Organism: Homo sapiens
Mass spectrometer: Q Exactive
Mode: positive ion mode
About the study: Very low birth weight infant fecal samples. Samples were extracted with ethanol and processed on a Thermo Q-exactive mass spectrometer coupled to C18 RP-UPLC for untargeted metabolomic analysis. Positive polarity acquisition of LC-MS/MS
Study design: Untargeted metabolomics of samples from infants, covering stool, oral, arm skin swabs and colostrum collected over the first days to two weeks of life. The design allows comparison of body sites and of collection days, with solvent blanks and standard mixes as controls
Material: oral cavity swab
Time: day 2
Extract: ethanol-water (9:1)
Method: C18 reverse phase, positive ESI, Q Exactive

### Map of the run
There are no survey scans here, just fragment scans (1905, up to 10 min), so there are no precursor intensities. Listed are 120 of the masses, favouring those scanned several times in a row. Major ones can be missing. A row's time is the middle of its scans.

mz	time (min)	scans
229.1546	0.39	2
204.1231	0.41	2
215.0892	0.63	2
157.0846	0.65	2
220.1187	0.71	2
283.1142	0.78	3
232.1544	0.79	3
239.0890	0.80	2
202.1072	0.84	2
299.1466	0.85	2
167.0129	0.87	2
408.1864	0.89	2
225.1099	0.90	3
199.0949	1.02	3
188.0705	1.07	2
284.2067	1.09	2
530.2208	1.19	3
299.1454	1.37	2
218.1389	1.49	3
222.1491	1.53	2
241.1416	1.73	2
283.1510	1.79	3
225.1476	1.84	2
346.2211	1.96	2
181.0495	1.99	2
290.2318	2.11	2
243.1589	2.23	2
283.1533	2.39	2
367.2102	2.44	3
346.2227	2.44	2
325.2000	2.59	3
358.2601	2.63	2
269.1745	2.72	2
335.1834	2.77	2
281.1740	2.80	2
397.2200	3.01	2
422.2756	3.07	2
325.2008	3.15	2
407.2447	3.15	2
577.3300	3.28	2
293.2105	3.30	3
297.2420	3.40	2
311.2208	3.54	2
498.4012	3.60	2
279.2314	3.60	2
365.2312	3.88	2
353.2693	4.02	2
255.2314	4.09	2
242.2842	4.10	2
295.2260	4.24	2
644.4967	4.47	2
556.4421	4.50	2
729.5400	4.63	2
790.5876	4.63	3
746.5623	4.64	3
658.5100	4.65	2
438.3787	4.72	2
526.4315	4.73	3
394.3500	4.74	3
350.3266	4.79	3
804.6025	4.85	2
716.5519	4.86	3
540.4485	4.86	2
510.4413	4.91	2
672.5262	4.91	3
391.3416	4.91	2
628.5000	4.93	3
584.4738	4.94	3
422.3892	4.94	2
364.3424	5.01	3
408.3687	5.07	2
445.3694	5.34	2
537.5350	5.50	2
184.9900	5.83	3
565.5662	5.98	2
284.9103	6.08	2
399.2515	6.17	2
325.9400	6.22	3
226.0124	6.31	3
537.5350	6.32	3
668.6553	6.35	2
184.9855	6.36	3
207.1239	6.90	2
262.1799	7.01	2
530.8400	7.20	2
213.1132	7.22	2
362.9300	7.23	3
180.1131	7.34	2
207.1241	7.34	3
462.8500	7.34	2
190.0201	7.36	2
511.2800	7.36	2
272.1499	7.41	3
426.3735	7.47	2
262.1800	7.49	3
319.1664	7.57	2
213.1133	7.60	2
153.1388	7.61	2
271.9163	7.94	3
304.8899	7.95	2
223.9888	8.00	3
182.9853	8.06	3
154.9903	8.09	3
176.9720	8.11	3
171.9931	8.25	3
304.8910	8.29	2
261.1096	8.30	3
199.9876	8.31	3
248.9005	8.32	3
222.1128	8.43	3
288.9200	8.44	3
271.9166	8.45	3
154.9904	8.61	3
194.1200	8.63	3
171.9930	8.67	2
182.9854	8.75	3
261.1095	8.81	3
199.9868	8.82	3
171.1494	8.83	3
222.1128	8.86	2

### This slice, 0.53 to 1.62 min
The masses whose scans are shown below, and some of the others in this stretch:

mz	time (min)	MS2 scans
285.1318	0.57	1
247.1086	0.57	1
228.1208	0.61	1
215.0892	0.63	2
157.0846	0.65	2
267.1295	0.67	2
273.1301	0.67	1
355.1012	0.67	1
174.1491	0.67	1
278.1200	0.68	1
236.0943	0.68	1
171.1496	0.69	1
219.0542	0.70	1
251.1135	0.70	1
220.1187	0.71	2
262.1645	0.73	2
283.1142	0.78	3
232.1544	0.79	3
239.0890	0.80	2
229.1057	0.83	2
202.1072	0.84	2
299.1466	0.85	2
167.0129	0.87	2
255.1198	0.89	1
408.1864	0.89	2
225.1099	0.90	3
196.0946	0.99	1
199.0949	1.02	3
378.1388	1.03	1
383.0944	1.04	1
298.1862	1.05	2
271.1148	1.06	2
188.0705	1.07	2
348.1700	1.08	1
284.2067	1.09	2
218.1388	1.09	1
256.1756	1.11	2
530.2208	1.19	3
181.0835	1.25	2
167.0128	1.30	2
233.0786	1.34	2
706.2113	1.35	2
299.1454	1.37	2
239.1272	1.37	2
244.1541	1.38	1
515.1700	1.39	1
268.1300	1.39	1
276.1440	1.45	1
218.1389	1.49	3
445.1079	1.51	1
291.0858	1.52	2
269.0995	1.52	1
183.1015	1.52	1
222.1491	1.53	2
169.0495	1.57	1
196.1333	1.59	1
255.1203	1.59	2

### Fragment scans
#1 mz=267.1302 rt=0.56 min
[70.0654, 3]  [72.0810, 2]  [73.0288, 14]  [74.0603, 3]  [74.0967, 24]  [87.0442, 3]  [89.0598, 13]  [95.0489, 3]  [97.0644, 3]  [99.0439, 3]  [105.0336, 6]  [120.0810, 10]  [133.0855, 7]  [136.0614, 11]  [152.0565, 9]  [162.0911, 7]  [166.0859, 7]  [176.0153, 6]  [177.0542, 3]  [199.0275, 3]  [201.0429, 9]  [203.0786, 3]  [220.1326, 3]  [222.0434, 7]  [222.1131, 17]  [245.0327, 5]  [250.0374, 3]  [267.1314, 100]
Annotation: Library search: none. No confident formula. Fragments with one fitting formula: 89.0598 C4H9O2+, 87.0442 C4H7O2+, 74.0967 C4H12N+, 74.0603 C3H8NO+, 73.0288 C3H5O2+, 72.0810 C4H10N+, 70.0654 C4H8N+. Possible markers: 89.0598 (polyethylene glycol unit).

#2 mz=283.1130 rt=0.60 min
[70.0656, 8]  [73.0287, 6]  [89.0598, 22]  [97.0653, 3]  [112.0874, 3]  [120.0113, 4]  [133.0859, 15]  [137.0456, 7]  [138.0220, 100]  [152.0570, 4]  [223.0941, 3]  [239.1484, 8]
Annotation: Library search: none. No confident formula. Fragments with one fitting formula: 89.0598 C4H9O2+, 73.0287 C3H5O2+, 70.0656 C4H8N+. Possible markers: 89.0598 (polyethylene glycol unit).

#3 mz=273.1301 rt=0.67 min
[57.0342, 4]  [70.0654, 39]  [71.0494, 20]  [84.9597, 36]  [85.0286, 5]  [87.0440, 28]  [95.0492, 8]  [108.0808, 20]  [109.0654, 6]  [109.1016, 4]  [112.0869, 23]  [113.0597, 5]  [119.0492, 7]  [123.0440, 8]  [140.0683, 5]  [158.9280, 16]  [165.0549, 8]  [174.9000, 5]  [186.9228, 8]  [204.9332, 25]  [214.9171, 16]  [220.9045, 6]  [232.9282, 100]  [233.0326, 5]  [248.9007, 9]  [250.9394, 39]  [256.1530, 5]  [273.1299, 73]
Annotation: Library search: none. No confident formula. Fragments with one fitting formula: 109.0654 C7H9O+, 87.0440 C4H7O2+, 71.0494 C4H7O+, 70.0654 C4H8N+. Possible markers: 70.0654 (proline immonium).

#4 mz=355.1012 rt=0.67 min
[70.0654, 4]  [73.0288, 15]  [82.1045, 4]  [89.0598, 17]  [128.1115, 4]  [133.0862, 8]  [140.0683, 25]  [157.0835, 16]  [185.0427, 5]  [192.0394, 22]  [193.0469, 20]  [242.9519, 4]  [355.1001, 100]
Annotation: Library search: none. No confident formula. Fragments with one fitting formula: 89.0598 C4H9O2+, 73.0288 C3H5O2+, 70.0654 C4H8N+. Possible markers: 89.0598 (polyethylene glycol unit), 70.0654 (proline immonium).

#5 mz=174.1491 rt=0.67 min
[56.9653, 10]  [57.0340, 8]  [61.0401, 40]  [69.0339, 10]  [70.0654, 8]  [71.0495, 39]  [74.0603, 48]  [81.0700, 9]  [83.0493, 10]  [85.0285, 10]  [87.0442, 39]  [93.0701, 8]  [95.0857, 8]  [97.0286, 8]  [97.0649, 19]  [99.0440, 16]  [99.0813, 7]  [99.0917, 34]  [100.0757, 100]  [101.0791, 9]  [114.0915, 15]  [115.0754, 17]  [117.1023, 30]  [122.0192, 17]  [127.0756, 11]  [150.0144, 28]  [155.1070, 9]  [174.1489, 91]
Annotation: Ion C9H20NO2+, likely [M+H]+ of C9H19NO2; structure open.
Ranked candidates: CC1(C)CC(O)CC(C)(C)N1O as [M+H]+, p=23% | 4-Hydroxynonenal, CCCCCC(O)C=CC=O as [M+NH4]+, p=4% | other, p=73%
Fragment ions: m/z 174.1489 C9H20NO2+ precursor | m/z 115.0754 C6H11O2+ | m/z 114.0915 C6H12NO+ | m/z 100.0757 C5H10NO+ | m/z 99.0813 C6H11O+ | m/z 97.0649 C6H9O+ | m/z 95.0857 C7H11+ | m/z 93.0701 C7H9+ | m/z 87.0442 C4H7O2+ | m/z 85.0285 C4H5O2+ | m/z 83.0493 C5H7O+ | m/z 81.0700 C6H9+ | m/z 74.0603 C3H8NO+ | m/z 71.0495 C4H7O+ | m/z 70.0654 C4H8N+ | m/z 69.0339 C4H5O+ | m/z 57.0340 C3H5O+

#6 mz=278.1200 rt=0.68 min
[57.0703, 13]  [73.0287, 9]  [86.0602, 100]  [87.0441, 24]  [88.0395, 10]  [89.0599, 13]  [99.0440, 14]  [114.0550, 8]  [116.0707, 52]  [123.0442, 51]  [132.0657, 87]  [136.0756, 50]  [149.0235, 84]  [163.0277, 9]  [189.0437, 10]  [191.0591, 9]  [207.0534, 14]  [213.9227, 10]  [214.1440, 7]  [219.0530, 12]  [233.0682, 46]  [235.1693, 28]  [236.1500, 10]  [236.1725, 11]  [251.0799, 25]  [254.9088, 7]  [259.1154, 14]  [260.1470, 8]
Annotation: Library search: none. No confident formula. Fragments with one fitting formula: 116.0707 C5H10NO2+, 114.0550 C5H8NO2+, 89.0599 C4H9O2+, 88.0395 C3H6NO2+, 87.0441 C4H7O2+, 86.0602 C4H8NO+, 73.0287 C3H5O2+, 57.0703 C4H9+.

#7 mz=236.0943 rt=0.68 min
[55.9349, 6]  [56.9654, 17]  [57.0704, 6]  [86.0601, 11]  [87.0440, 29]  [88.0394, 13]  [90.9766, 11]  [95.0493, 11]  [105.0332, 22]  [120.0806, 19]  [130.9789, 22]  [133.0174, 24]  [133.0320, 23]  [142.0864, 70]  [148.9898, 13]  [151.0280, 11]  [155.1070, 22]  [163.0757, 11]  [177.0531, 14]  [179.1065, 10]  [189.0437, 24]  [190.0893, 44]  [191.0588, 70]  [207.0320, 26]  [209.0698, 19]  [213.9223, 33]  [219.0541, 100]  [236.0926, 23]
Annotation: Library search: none. No confident formula. Losses from the precursor: CH2O2 to 190.0893. Fragments with one fitting formula: 155.1070 C9H15O2+, 120.0806 C8H10N+, 88.0394 C3H6NO2+, 87.0440 C4H7O2+, 86.0601 C4H8NO+, 57.0704 C4H9+. Possible markers: 120.0806 (phenylalanine immonium).

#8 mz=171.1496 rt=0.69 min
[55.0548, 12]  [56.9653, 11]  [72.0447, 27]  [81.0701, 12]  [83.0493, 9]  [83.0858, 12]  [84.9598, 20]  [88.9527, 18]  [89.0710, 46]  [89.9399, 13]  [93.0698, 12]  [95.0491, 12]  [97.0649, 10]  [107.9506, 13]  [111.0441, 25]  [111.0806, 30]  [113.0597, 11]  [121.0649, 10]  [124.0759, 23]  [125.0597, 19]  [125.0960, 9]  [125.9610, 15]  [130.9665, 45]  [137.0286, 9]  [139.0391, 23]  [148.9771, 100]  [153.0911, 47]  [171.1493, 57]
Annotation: Best ion formula, uncertain: C9H19N2O+. A better scan would help confirm this. Some main peaks are unassigned, so the spectrum may be mixed.

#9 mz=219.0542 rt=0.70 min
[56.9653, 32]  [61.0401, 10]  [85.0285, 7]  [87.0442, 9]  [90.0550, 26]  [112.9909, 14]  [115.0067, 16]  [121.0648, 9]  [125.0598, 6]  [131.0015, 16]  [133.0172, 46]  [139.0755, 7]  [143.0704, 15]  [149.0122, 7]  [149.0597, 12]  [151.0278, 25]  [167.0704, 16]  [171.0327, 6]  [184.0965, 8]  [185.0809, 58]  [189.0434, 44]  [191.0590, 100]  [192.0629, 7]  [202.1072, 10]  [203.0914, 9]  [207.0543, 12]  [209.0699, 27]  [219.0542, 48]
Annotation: Probably not a sample metabolite as such: calcium adduct ion, CaC7H15O5+. A better scan would help confirm this.

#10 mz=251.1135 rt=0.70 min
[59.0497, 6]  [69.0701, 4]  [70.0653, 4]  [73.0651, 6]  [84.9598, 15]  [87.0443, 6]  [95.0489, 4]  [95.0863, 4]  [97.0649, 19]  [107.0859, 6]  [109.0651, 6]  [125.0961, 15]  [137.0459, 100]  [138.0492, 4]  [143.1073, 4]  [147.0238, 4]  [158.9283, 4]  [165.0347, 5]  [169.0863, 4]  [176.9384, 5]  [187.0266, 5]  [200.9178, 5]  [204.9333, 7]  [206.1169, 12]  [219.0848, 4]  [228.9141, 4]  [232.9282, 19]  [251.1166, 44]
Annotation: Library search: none. Candidate ion formulas, none certain: C11H15N4O3+, score 0.45; C11H23O2S2+, score 0.09. Fragments with one fitting formula: 87.0443 C4H7O2+, 73.0651 C4H9O+, 59.0497 C3H7O+.

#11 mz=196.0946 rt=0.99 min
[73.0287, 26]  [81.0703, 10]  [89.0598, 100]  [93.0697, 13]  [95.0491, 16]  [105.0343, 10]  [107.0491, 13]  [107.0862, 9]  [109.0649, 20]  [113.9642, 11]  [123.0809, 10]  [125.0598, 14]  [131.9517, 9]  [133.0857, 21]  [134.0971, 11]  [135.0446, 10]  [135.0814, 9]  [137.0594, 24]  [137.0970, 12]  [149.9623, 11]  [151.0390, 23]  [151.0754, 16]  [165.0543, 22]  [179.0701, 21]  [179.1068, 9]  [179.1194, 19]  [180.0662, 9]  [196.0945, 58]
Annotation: Ion formula C8H15NNaO3+; adduct and structure open. Another ion of the same compound would help confirm this.
Fragment ions: m/z 196.0945 C8H15NNaO3+ precursor | m/z 137.0594 C8H9O2+ | m/z 133.0857 C6H13O3+ | m/z 125.0598 C7H9O2+ | m/z 123.0809 C8H11O+ | m/z 109.0649 C7H9O+ | m/z 107.0862 C8H11+ | m/z 107.0491 C7H7O+ | m/z 105.0343 C7H5O+ | m/z 95.0491 C6H7O+ | m/z 93.0697 C7H9+ | m/z 89.0598 C4H9O2+ | m/z 81.0703 C6H9+ | m/z 73.0287 C3H5O2+

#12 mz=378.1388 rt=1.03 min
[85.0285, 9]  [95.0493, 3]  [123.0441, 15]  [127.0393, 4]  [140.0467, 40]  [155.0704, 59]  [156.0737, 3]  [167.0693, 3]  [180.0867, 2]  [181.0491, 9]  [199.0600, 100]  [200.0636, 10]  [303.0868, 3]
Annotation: Glucosyringic acid, COc1cc(C(=O)O)cc(OC)c1OC1OC(CO)C(O)C(O)C1O or a close isomer (C15H20O10, [M+NH4]+). Likely class: Tannins.
Ranked candidates for C15H20O10 [M+NH4]+: Glucosyringic acid, COc1cc(C(=O)O)cc(OC)c1OC1OC(CO)C(O)C(O)C1O, p=40% | Benzoic acid + 1O, 2MeO, O-Hex, COc1cc(C(=O)OC2OC(CO)C(O)C(O)C2O)cc(OC)c1O, p=12% | other, p=48%
Fragment ions: m/z 199.0600 C9H11O5+ | m/z 181.0491 C9H9O4+ | m/z 155.0704 C8H11O3+ | m/z 140.0467 C7H8O3+• | m/z 123.0441 C7H7O2+ | m/z 85.0285 C4H5O2+

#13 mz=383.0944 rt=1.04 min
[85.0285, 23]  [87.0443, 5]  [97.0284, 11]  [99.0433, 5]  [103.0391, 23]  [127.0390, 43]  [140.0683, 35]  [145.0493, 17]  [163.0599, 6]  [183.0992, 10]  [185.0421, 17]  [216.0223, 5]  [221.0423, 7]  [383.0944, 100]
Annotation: Comes out with scan 12, and the two masses fit one molecule, C15H20O10, as [M+NH4]+ there and [M+Na]+ here. The ion is then C15H20NaO10+.
Ranked candidates for C15H20O10 [M+Na]+: Glucosyringic acid, COc1cc(C(=O)O)cc(OC)c1OC1OC(CO)C(O)C(O)C1O, p=6% | Benzoic acid + 1O, 2MeO, O-Hex, COc1cc(C(=O)OC2OC(CO)C(O)C(O)C2O)cc(OC)c1O, p=4% | other, p=90%
Fragment ions: m/z 383.0944 C15H20NaO10+ precursor | m/z 221.0423 C9H10NaO5+ | m/z 185.0421 C6H10NaO5+ | m/z 183.0992 C8H16NaO3+ | m/z 163.0599 C6H11O5+ | m/z 145.0493 C6H9O4+ | m/z 127.0390 C6H7O3+ | m/z 103.0391 C4H7O3+ | m/z 99.0433 C5H7O2+ | m/z 97.0284 C5H5O2+ | m/z 87.0443 C4H7O2+ | m/z 85.0285 C4H5O2+

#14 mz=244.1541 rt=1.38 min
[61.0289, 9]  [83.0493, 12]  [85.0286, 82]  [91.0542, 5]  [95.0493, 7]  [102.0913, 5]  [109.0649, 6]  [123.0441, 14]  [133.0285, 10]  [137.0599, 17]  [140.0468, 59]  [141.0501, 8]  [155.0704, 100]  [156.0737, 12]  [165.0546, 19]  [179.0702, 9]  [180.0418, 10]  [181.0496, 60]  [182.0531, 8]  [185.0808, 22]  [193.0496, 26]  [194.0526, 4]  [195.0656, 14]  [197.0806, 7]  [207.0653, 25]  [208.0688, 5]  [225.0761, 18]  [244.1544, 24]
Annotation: Lipid: CAR 5:1 (C12H21NO4, [M+H]+).
Fragment ions: m/z 244.1544 C12H22NO4+ precursor | m/z 185.0808 C9H13O4+ | m/z 155.0704 C8H11O3+ | m/z 140.0468 C7H8O3+• | m/z 133.0285 C8H5O2+ | m/z 123.0441 C7H7O2+ | m/z 109.0649 C7H9O+ | m/z 102.0913 C5H12NO+ | m/z 95.0493 C6H7O+ | m/z 91.0542 C7H7+ | m/z 85.0286 C4H5O2+ | m/z 83.0493 C5H7O+ | m/z 61.0289 C2H5O2+

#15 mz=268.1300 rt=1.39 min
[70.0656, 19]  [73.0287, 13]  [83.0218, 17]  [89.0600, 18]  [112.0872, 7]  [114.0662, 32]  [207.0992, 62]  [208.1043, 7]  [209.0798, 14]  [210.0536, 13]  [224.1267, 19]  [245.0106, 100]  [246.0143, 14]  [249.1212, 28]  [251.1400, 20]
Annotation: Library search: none. No confident formula. Fragments with one fitting formula: 89.0600 C4H9O2+, 73.0287 C3H5O2+, 70.0656 C4H8N+. Possible markers: 89.0600 (polyethylene glycol unit), 70.0656 (proline immonium).

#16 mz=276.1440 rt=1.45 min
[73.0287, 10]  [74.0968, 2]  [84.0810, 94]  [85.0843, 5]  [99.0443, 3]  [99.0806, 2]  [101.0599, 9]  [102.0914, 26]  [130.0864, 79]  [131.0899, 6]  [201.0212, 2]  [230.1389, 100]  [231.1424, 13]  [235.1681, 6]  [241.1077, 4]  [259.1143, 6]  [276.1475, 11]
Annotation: Ion C12H22NO6+, likely [M+H]+ of C12H21NO6; structure open. Likely class: Carboxylic acids and derivatives.
Fragment ions: m/z 276.1475 C12H22NO6+ precursor | m/z 230.1389 C11H20NO4+ | m/z 130.0864 C6H12NO2+ | m/z 102.0914 C5H12NO+ | m/z 101.0599 C5H9O2+ | m/z 84.0810 C5H10N+ | m/z 73.0287 C3H5O2+

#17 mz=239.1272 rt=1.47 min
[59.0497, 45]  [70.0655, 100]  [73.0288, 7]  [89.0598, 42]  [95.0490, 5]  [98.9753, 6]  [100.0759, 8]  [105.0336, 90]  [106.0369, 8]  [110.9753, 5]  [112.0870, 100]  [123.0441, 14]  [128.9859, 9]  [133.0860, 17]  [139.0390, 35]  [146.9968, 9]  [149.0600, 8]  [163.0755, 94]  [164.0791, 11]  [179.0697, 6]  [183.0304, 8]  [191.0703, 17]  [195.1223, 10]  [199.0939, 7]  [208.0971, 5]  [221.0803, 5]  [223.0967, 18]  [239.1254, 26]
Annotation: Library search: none. No confident formula. Fragments with one fitting formula: 89.0598 C4H9O2+, 73.0288 C3H5O2+, 70.0655 C4H8N+, 59.0497 C3H7O+. Possible markers: 89.0598 (polyethylene glycol unit), 70.0655 (proline immonium).

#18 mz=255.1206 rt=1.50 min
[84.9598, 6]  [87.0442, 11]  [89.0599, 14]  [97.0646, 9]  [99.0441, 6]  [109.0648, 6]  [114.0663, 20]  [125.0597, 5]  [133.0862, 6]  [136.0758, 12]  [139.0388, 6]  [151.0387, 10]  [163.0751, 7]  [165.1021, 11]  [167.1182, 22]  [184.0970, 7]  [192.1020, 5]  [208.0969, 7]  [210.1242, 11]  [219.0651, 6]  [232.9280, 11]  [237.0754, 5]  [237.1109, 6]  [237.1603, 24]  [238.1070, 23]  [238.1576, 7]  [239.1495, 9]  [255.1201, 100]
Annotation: Ion formula C11H20NaO5+; adduct and structure open. A better scan would help confirm this.

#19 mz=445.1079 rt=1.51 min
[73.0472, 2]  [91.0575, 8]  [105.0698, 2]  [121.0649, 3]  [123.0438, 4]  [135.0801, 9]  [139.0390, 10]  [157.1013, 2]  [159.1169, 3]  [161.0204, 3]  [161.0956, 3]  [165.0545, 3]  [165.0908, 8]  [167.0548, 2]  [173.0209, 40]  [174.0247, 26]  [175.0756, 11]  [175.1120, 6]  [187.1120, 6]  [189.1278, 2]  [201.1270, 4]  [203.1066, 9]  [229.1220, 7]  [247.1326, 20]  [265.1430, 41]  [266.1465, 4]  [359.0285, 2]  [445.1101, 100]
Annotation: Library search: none. No confident formula. Fragments with one fitting formula: 159.1169 C12H15+, 157.1013 C12H13+, 105.0698 C8H9+.

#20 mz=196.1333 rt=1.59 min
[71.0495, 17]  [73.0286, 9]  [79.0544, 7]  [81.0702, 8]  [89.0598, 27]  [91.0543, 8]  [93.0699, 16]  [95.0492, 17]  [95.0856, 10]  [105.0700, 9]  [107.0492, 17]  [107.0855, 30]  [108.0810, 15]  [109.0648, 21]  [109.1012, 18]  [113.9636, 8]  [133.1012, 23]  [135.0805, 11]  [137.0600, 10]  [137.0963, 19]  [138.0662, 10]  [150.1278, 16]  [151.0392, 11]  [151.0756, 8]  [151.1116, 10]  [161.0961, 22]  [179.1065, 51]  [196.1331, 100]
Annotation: Ion formula C11H18NO2+; adduct and structure open.
Fragment ions: m/z 196.1331 C11H18NO2+ precursor | m/z 179.1065 C11H15O2+ | m/z 161.0961 C11H13O+ | m/z 151.1116 C10H15O+ | m/z 151.0756 C9H11O2+ | m/z 150.1278 C10H16N+ | m/z 137.0963 C9H13O+ | m/z 137.0600 C8H9O2+ | m/z 135.0805 C9H11O+ | m/z 133.1012 C10H13+ | m/z 109.1012 C8H13+ | m/z 109.0648 C7H9O+ | m/z 108.0810 C7H10N+ | m/z 107.0855 C8H11+ | m/z 107.0492 C7H7O+ | m/z 105.0700 C8H9+ | m/z 95.0856 C7H11+ | m/z 95.0492 C6H7O+ | m/z 93.0699 C7H9+ | m/z 91.0543 C7H7+ | m/z 81.0702 C6H9+ | m/z 79.0544 C6H7+ | m/z 73.0286 C3H5O2+ | m/z 71.0495 C4H7O+

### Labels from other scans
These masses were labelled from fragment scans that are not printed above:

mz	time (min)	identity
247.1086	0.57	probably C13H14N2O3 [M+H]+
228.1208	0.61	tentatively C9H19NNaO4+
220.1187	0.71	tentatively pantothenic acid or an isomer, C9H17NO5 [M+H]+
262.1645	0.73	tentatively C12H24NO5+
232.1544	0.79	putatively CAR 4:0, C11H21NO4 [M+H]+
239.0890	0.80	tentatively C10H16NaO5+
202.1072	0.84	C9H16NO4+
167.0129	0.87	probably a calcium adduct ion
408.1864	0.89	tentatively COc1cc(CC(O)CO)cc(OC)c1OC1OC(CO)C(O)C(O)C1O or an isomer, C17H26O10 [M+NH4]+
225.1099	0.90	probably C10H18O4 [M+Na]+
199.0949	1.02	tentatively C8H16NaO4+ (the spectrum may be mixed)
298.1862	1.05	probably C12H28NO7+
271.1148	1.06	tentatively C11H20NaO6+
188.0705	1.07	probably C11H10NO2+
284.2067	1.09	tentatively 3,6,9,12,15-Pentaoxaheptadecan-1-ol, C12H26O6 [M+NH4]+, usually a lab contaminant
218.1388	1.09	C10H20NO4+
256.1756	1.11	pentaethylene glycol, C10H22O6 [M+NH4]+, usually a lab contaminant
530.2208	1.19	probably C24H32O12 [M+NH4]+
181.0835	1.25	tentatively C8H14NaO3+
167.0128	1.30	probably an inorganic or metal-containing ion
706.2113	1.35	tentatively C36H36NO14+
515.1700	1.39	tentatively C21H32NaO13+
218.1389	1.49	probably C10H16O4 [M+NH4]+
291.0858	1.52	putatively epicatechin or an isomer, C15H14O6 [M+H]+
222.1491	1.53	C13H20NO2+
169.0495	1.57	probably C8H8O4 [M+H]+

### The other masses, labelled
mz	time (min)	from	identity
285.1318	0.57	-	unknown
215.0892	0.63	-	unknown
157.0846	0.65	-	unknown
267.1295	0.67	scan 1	unknown
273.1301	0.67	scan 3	unknown
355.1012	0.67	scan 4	unknown
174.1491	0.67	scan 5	probably C9H19NO2 [M+H]+
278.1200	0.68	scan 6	unknown
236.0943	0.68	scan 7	unknown
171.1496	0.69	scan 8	tentatively C9H19N2O+ (the spectrum may be mixed)
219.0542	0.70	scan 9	probably a calcium adduct ion
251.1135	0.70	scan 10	unknown
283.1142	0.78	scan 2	unknown
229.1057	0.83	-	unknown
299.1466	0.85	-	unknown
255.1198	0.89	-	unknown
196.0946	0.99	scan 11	probably C8H15NNaO3+
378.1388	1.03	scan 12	Glucosyringic acid or an isomer, C15H20O10 [M+NH4]+
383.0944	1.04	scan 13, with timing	probably [M+Na]+ of the molecule that gives 378.1388 (Glucosyringic acid or an isomer)
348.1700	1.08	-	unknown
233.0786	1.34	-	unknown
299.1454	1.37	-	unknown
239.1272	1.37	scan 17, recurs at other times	unknown (perhaps background, or a peak's tail)
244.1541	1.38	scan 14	CAR 5:1, C12H21NO4 [M+H]+
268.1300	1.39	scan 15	unknown
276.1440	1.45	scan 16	probably C12H21NO6 [M+H]+
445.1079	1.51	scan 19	unknown
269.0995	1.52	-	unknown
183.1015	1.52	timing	probably [M+H-H2O]+ of the molecule that gives 218.1389 (C10H16O4)
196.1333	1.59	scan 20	C11H18NO2+
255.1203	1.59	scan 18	probably C11H20NaO5+

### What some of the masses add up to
- At 1.03 min, 2 masses probably come from one molecule, Glucosyringic acid or an isomer (C15H20O10): 378.1388 [M+NH4]+ and 383.0944 [M+Na]+.
- At 1.49 min, 2 masses probably come from one molecule, C10H16O4: 218.1389 [M+NH4]+ and 183.1015 [M+H-H2O]+.